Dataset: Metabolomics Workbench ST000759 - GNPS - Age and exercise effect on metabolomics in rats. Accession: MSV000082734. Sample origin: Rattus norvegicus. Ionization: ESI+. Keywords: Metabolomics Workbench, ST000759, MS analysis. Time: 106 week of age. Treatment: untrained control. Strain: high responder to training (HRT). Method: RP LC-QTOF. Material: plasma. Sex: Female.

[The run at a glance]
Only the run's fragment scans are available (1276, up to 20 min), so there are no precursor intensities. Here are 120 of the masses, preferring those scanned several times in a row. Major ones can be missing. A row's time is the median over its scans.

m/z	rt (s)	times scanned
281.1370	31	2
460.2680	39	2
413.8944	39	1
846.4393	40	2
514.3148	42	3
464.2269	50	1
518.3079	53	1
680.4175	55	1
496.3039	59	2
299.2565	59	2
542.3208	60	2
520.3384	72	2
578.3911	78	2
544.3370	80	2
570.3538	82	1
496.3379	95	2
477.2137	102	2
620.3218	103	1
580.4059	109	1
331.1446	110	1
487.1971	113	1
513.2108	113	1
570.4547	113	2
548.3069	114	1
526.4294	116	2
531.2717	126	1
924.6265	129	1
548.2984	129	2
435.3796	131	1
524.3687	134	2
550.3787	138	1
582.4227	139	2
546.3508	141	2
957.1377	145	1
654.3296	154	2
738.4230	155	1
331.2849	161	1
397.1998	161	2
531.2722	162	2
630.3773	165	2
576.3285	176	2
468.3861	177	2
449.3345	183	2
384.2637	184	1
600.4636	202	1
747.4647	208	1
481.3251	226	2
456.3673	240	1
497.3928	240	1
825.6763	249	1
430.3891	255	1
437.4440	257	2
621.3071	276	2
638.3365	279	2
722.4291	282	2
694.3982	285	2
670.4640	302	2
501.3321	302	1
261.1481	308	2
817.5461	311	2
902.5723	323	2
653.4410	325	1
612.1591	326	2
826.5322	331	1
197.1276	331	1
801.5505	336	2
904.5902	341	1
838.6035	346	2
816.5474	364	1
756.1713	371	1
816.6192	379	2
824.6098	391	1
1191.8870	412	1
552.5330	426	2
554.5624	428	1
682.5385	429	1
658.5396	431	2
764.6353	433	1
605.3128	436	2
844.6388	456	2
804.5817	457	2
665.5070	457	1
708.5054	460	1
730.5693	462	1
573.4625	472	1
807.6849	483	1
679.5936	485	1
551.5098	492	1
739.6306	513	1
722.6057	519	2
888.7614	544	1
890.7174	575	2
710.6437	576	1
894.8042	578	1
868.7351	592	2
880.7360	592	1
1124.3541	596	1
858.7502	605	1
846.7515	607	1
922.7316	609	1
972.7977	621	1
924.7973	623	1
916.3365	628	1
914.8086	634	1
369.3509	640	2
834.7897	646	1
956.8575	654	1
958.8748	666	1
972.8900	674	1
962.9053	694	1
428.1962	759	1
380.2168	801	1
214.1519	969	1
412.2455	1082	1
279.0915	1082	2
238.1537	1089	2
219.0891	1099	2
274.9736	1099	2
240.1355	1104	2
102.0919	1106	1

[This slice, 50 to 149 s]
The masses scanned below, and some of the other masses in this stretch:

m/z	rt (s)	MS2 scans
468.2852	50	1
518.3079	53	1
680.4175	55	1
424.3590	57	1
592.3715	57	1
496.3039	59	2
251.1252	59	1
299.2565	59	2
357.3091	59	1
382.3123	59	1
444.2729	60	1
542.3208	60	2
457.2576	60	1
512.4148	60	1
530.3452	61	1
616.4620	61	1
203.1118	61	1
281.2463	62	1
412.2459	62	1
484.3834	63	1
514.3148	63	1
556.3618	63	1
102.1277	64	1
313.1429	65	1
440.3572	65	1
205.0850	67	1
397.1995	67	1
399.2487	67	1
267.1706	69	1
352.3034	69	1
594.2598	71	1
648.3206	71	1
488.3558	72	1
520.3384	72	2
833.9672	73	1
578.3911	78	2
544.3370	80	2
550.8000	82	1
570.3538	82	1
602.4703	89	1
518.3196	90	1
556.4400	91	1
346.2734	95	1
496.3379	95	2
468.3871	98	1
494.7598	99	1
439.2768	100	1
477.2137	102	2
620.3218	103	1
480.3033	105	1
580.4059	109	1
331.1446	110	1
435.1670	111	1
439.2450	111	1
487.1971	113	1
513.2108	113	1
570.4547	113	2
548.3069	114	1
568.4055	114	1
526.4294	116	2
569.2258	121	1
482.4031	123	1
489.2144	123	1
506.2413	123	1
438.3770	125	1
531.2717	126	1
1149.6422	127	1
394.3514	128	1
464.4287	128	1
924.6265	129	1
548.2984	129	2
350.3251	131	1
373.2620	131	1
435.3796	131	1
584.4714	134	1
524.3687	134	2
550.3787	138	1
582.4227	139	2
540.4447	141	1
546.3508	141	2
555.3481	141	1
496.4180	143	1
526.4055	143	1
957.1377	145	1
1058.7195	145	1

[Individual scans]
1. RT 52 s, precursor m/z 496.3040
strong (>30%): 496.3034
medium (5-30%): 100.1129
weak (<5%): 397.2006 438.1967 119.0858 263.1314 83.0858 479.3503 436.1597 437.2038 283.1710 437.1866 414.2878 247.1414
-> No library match. Formula candidates: C30H42NO5+, score 0.43. Low-mass fragments fit 119.0858 C9H11+, 100.1129 C6H14N+, 83.0858 C6H11+.

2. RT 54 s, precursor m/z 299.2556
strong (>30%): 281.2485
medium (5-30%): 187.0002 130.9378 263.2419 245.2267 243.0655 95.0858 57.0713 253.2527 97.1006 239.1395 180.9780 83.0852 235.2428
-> C18H35O3+; most likely C18H34O3 as [M+H]+. No structure assigned. A better scan would help confirm this. Confidence 0.74.
Annotated peaks:
83.0852: C6H11+
95.0858: C7H11+
97.1006: C7H13+
235.2428: C17H31+
245.2267: C18H29+
253.2527: C17H33O+
281.2485: C18H33O2+
Chance of each structure for C18H34O3 [M+H]+:
0.10 10-Oxooctadecanoic acid, CCCCCCCCC(=O)CCCCCCCCC(=O)O
0.06 12-Oxooctadecanoic acid, CCCCCCC(=O)CCCCCCCCCCC(=O)O
0.03 4-Oxooctadecanoic acid, CCCCCCCCCCCCCCC(=O)CCC(=O)O
0.81 something else

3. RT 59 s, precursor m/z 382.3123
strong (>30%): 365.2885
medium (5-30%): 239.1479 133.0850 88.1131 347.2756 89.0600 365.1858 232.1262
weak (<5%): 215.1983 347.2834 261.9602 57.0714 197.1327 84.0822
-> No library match. Formula candidates: C23H44NOS+, score 0.09. Neutral losses: NH3 to 365.2885. Low-mass fragments fit 89.0600 C4H9O2+.

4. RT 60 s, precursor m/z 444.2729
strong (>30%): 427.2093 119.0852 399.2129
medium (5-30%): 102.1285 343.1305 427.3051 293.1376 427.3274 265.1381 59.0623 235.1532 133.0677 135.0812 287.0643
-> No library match. No formula scored well. Low-mass fragments fit 135.0812 C9H11O+, 119.0852 C9H11+, 102.1285 C6H16N+.

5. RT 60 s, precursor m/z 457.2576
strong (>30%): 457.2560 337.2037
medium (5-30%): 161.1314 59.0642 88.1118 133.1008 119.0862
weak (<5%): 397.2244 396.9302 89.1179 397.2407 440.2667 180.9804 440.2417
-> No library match. No formula scored well. Low-mass fragments fit 133.1008 C10H13+, 119.0862 C9H11+, 88.1118 C5H14N+.

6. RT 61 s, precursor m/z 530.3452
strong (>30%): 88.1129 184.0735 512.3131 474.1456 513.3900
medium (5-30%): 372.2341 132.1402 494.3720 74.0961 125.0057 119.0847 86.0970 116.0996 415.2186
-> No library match. No formula scored well. Neutral losses: HCl to 494.3720. Low-mass fragments fit 88.1129 C5H14N+, 86.0970 C5H12N+, 74.0961 C4H12N+.

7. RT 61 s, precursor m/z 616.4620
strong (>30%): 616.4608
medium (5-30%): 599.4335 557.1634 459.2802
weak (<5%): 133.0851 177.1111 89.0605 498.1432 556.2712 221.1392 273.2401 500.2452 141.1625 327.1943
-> C30H66NO11+; most likely C30H62O11 as [M+NH4]+. No structure assigned. A better scan would help confirm this. Confidence 0.89.
Annotated peaks:
89.0605: C4H9O2+
133.0851: C6H13O3+
221.1392: C10H21O5+
327.1943: C21H27O3+
459.2802: C20H43O11+
599.4335: C30H63O11+
616.4608: precursor
Chance of each structure for C30H62O11 [M+NH4]+:
0.41 CCCCCCCCCCOCCOCCOCCOCCOCCOCCOCCOCCOCCOCCO
0.05 CCCCCCC(CCC)OCCOCCOCCOCCOCCOCCOCCOCCOCCOCCO
0.04 CCCCCCCCCCC(O)COCCOCCOCCOCCOCCOCCOCCOCCOCCO
0.50 something else

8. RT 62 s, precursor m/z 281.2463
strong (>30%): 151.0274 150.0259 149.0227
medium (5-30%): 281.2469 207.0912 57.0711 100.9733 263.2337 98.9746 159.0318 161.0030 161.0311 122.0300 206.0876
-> Ion formula C18H33O2+; adduct and structure open. A better scan would help confirm this. Much of the strong signal is not assigned to this ion.

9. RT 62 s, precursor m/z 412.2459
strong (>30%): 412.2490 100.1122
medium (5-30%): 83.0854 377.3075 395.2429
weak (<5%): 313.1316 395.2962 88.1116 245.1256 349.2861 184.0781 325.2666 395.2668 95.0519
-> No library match. Formula candidates: C25H34NO4+, score 0.22. Low-mass fragments fit 100.1122 C6H14N+, 83.0854 C6H11+.

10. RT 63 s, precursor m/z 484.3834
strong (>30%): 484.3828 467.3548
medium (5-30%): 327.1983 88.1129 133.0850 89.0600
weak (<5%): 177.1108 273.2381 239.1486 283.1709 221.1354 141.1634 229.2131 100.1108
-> Tentative composition C24H54NO8+. A better scan would help confirm this.

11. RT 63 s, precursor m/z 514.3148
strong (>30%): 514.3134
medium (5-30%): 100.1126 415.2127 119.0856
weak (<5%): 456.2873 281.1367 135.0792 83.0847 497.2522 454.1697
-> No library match. No formula scored well. Low-mass fragments fit 119.0856 C9H11+, 100.1126 C6H14N+.

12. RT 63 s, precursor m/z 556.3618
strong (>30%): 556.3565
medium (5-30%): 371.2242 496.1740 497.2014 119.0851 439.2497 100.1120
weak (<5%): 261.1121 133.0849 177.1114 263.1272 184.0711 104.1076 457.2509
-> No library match. No formula scored well. Low-mass fragments fit 119.0851 C9H11+, 104.1076 C5H14NO+, 100.1120 C6H14N+.

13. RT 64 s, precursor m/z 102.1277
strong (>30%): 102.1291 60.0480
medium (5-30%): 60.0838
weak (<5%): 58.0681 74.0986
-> Tentative composition C6H16N+.

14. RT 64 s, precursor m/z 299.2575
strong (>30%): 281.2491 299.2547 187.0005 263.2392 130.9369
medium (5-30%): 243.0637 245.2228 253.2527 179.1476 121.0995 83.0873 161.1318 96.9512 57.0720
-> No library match. No formula scored well. Neutral losses: H2O to 281.2491, CH2O2 to 253.2527.

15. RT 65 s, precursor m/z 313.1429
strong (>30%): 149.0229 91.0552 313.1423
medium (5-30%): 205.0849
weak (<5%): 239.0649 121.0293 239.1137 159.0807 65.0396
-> [M+H]+ of C19H20O4; probably Benzyl butyl phthalate, CCCCOC(=O)c1ccccc1C(=O)OCc1ccccc1 or a near isomer. Confidence 0.81. Likely class: Benzene and substituted derivatives.
Annotated peaks:
91.0552: C7H7+
149.0229: C8H5O3+
205.0849: C12H13O3+
313.1423: precursor
Chance of each structure for C19H20O4 [M+H]+:
0.45 Benzyl butyl phthalate, CCCCOC(=O)c1ccccc1C(=O)OCc1ccccc1
0.55 something else

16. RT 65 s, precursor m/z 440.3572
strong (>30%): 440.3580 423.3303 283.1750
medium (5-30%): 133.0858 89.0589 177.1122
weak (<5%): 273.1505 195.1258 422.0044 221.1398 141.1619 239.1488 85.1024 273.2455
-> Tentatively CCCCCCCCCCOCCOCCOCCOCCOCCOCCO or a related isomer (C22H46O7, [M+NH4]+). Confidence 0.60. Likely class: Organooxygen compounds.
Annotated peaks:
89.0589: C4H9O2+
133.0858: C6H13O3+
177.1122: C8H17O4+
283.1750: C12H27O7+
423.3303: C22H47O7+
440.3580: precursor

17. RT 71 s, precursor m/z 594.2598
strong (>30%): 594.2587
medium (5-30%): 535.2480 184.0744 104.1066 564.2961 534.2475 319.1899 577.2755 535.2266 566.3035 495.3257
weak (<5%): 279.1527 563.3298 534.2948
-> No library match. No formula scored well. Low-mass fragments fit 104.1066 C5H14NO+.

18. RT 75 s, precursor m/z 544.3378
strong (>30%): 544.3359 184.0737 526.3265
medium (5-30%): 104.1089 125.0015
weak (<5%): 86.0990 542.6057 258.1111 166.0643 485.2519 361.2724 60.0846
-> Tentative composition C26H52NNaO7P+. This ion alone may not settle the call. Confidence 0.85.
Annotated peaks:
166.0643: C12H8N+
526.3265: C26H50NNaO6P+
544.3359: precursor

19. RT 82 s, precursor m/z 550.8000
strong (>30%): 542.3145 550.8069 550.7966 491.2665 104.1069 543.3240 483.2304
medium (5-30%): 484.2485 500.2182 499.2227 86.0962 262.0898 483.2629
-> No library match. No formula scored well. Low-mass fragments fit 104.1069 C5H14NO+, 86.0962 C5H12N+.

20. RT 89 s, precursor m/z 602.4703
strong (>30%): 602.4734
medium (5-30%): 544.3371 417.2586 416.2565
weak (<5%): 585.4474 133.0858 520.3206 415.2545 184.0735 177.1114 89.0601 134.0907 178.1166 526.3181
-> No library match. No formula scored well. Neutral losses: NH3 to 585.4474. Low-mass fragments fit 89.0601 C4H9O2+.

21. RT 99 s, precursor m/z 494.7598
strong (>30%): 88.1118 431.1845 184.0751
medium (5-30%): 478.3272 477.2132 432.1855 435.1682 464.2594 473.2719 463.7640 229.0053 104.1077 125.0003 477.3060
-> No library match. No formula scored well. Low-mass fragments fit 104.1077 C5H14NO+, 88.1118 C5H14N+.

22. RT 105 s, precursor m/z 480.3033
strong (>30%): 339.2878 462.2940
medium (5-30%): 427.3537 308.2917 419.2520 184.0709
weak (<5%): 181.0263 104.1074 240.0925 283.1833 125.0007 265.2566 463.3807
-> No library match. Formula candidates: C21H48NNaO7P+, score 0.15. Neutral losses: H2O to 462.2940, C2H8NO4P to 339.2878.

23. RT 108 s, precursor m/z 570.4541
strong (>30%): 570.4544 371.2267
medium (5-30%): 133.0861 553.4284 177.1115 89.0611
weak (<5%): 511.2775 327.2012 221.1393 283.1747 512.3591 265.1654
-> C29H64NO9+; most likely C29H60O9 as [M+NH4]+. No structure assigned. Confidence 0.96. Likely class: Organooxygen compounds.
Annotated peaks:
133.0861: C6H13O3+
177.1115: C8H17O4+
221.1393: C10H21O5+
327.2012: C14H31O8+
371.2267: C16H35O9+
553.4284: C29H61O9+
570.4544: precursor
Chance of each structure for C29H60O9 [M+NH4]+:
0.23 CCCCCCCCCCCC(C)OCCOCCOCCOCCOCCOCCOCCOCCO
0.06 CCCCCCCCCCCCCOCCOCCOCCOCCOCCOCCOCCOCCO
0.03 CCCCCCC(CCCCCC)OCCOCCOCCOCCOCCOCCOCCOCCO (in silico)
0.68 something else

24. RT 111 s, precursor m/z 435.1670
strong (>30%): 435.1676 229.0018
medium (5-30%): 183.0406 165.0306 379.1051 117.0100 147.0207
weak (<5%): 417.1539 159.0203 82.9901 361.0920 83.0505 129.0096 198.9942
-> C19H33O7P2+; most likely C19H32O7P2 as [M+H]+. No structure assigned. Confidence 0.95. Likely class: Benzene and substituted derivatives.
Annotated peaks:
147.0207: C5H8O3P+
159.0203: C6H8O3P+
165.0306: C5H10O4P+
229.0018: C5H11O6P2+
435.1676: precursor
Chance of each structure for C19H32O7P2 [M+H]+:
0.20 CC(C)(C)c1ccc(OP2OCC(CO)(COP(O)O)CO2)c(C(C)(C)C)c1 (in silico)
0.80 something else

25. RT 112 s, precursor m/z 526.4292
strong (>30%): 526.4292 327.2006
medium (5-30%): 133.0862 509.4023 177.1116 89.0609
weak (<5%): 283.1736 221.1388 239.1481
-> C27H60NO8+; most likely C27H56O8 as [M+NH4]+. No structure assigned. Confidence 0.92.
Annotated peaks:
327.2006: C14H31O8+
509.4023: C27H57O8+
526.4292: precursor

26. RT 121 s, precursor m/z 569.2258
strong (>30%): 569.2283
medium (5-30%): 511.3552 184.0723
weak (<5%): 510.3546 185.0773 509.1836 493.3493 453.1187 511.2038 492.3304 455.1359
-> Tentative composition C33H38KO6+. This ion alone may not settle the call.

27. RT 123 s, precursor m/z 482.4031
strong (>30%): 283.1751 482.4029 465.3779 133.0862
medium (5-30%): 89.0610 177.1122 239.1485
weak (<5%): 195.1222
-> C25H56NO7+; most likely C25H52O7 as [M+NH4]+. No structure assigned. Confidence 0.94. Likely class: Organooxygen compounds.
Annotated peaks:
195.1222: C8H19O5+
239.1485: C10H23O6+
283.1751: C12H27O7+
465.3779: C25H53O7+
482.4029: precursor
Chance of each structure for C25H52O7 [M+NH4]+:
0.22 CCCCCCCCCCCCCOCCOCCOCCOCCOCCOCCO
0.10 CCCCCCCCCCCC(C)OCCOCCOCCOCCOCCOCCO (in silico)
0.68 something else

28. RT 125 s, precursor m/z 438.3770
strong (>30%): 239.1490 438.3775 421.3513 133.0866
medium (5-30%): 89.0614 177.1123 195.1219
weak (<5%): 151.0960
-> C23H52NO6+; most likely C23H48O6 as [M+NH4]+. No structure assigned. Confidence 0.98. Likely class: Organooxygen compounds.
Annotated peaks:
195.1219: C8H19O5+
239.1490: C10H23O6+
421.3513: C23H49O6+
438.3775: precursor
Chance of each structure for C23H48O6 [M+NH4]+:
0.20 2-[2-[2-[2-(2-tridecoxyethoxy)ethoxy]ethoxy]ethoxy]ethanol, CCCCCCCCCCCCCOCCOCCOCCOCCOCCO
0.08 CCCCCCCCCCCC(C)OCCOCCOCCOCCOCCO (in silico)
0.03 CC(C)CC(C)CCCC(C)CCOCCOCCOCCOCCOCCO
0.69 something else

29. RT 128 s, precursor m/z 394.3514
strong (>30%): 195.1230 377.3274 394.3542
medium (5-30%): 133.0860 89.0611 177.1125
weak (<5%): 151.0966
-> C21H48NO5+; most likely C21H44O5 as [M+NH4]+. No structure assigned. Confidence 0.95.
Annotated peaks:
151.0966: C6H15O4+
195.1230: C8H19O5+
377.3274: C21H45O5+
394.3542: precursor
Chance of each structure for C21H44O5 [M+NH4]+:
0.26 2-[2-[2-(2-tridecoxyethoxy)ethoxy]ethoxy]ethanol, CCCCCCCCCCCCCOCCOCCOCCOCCO
0.03 2-[2-[2-[2-(11-methyldodecoxy)ethoxy]ethoxy]ethoxy]ethanol, CC(C)CCCCCCCCCCOCCOCCOCCOCCO
0.71 something else

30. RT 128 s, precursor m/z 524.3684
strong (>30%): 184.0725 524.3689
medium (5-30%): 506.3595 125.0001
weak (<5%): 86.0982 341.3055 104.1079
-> [M+H]+ of LPC 18:0, C26H54NO7P (rule-based lipid annotation).
Annotated peaks:
125.0001: C2H6O4P+
184.0725: C5H15NO4P+
506.3595: C26H53NO6P+
524.3689: precursor

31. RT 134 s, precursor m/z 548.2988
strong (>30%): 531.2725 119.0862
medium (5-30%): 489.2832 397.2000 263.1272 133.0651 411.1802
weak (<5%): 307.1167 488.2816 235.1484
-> C33H42NO6+; most likely C33H38O6 as [M+NH4]+. No structure assigned. Confidence 0.90.
Annotated peaks:
119.0862: C9H11+
133.0651: C9H9O+
263.1272: C15H19O4+
307.1167: C16H19O6+
397.2000: C24H29O5+
411.1802: C24H27O6+
531.2725: C33H39O6+

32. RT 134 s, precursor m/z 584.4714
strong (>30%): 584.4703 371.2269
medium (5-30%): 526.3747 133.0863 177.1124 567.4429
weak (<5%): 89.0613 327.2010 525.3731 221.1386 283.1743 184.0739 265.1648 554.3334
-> Tentatively CCCCCCCCCCCCCCOCCOCCOCCOCCOCCOCCOCCOCCO or a related isomer (C30H62O9, [M+NH4]+). Confidence 0.51.
Annotated peaks:
133.0863: C6H13O3+
177.1124: C8H17O4+
221.1386: C10H21O5+
327.2010: C14H31O8+
371.2269: C16H35O9+
584.4703: precursor
Chance of each structure for C30H62O9 [M+NH4]+:
0.39 CCCCCCCCCCCCCCOCCOCCOCCOCCOCCOCCOCCOCCO
0.05 CCCCCCCCCCCCC(C)OCCOCCOCCOCCOCCOCCOCCOCCO (in silico)
0.56 something else

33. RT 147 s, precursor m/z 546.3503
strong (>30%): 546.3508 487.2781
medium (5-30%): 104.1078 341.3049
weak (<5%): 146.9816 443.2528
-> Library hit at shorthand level: LPC 18:0 | C26H54NO7P | [M+Na]+.
Annotated peaks:
104.1078: C5H14NO+
146.9816: C2H5NaO4P+
341.3049: C21H41O3+
443.2528: C21H41NaO6P+
487.2781: C23H45NaO7P+
546.3508: precursor

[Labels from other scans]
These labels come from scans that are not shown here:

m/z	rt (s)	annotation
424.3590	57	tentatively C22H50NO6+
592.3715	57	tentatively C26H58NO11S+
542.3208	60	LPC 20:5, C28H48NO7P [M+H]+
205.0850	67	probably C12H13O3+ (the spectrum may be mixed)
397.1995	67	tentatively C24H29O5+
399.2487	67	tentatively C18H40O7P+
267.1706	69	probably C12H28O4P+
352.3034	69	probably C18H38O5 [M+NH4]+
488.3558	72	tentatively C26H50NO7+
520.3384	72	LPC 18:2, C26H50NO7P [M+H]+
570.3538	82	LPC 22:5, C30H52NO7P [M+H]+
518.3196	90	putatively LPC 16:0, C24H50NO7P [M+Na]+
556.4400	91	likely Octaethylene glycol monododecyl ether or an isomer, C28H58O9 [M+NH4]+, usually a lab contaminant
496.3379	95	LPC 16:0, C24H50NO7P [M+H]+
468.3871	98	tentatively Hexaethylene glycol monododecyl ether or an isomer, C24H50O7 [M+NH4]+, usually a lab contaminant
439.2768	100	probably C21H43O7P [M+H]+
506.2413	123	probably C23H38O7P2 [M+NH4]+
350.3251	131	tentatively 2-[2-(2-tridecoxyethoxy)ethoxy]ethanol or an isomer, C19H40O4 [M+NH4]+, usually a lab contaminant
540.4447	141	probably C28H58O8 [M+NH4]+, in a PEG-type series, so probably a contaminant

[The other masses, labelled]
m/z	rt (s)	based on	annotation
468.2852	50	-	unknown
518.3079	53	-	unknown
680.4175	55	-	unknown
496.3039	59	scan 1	unknown
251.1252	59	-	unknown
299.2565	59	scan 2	probably C18H34O3 [M+H]+
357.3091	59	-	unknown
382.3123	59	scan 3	unknown
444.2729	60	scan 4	unknown
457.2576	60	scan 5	unknown
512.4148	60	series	likely a PEG-type polymer or detergent, in a series with steps of C2H4O
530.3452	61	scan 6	unknown
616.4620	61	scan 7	probably C30H62O11 [M+NH4]+
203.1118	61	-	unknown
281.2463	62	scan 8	probably C18H33O2+ (the spectrum may be mixed)
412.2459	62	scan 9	unknown
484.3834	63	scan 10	tentatively C24H54NO8+
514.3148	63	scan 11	unknown
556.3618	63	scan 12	unknown
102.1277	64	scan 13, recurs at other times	tentatively C6H16N+ (perhaps background, or a peak's tail)
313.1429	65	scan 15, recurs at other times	likely Benzyl butyl phthalate or an isomer, C19H20O4 [M+H]+, usually a lab contaminant (perhaps background, or a peak's tail)
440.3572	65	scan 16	tentatively CCCCCCCCCCOCCOCCOCCOCCOCCOCCO or an isomer, C22H46O7 [M+NH4]+, usually a lab contaminant
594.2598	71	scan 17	unknown
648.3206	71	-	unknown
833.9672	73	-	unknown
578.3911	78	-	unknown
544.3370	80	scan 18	tentatively C26H52NNaO7P+
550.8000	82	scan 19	unknown
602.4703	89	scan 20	unknown
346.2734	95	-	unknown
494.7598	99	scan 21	unknown
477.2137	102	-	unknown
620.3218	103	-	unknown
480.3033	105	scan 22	unknown
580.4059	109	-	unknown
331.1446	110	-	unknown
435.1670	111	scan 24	probably C19H32O7P2 [M+H]+
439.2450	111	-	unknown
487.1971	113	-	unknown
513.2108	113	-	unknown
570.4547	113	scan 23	probably C29H60O9 [M+NH4]+, in a PEG-type series, so probably a contaminant
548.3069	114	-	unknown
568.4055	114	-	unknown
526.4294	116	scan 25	probably C27H56O8 [M+NH4]+, in a PEG-type series, so probably a contaminant
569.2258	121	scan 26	tentatively C33H38KO6+
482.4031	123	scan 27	probably C25H52O7 [M+NH4]+, in a PEG-type series, so probably a contaminant
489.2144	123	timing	probably [M+H]+ of the molecule that gives 506.2413 (C23H38O7P2)
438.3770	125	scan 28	probably C23H48O6 [M+NH4]+, in a PEG-type series, so probably a contaminant
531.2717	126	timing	probably [M+H]+ of the molecule that gives 548.2984 (C33H38O6)
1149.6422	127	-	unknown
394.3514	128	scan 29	probably C21H44O5 [M+NH4]+, in a PEG-type series, so probably a contaminant
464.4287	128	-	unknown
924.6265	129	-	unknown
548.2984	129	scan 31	probably C33H38O6 [M+NH4]+
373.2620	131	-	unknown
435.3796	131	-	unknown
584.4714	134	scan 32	tentatively CCCCCCCCCCCCCCOCCOCCOCCOCCOCCOCCOCCOCCO or an isomer, C30H62O9 [M+NH4]+, usually a lab contaminant
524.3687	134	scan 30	LPC 18:0, C26H54NO7P [M+H]+
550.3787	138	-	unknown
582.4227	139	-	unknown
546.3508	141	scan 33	putatively LPC 18:0, C26H54NO7P [M+Na]+
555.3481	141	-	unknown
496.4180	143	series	likely a PEG-type polymer or detergent, in a series with steps of C2H4O
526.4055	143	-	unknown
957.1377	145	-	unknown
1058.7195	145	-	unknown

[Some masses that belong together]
- At 123 s, 2 masses probably come from one molecule, C23H38O7P2: 506.2413 [M+NH4]+ and 489.2144 [M+H]+.
- At 129 s, 2 masses probably come from one molecule, C33H38O6: 548.2984 [M+NH4]+ and 531.2717 [M+H]+.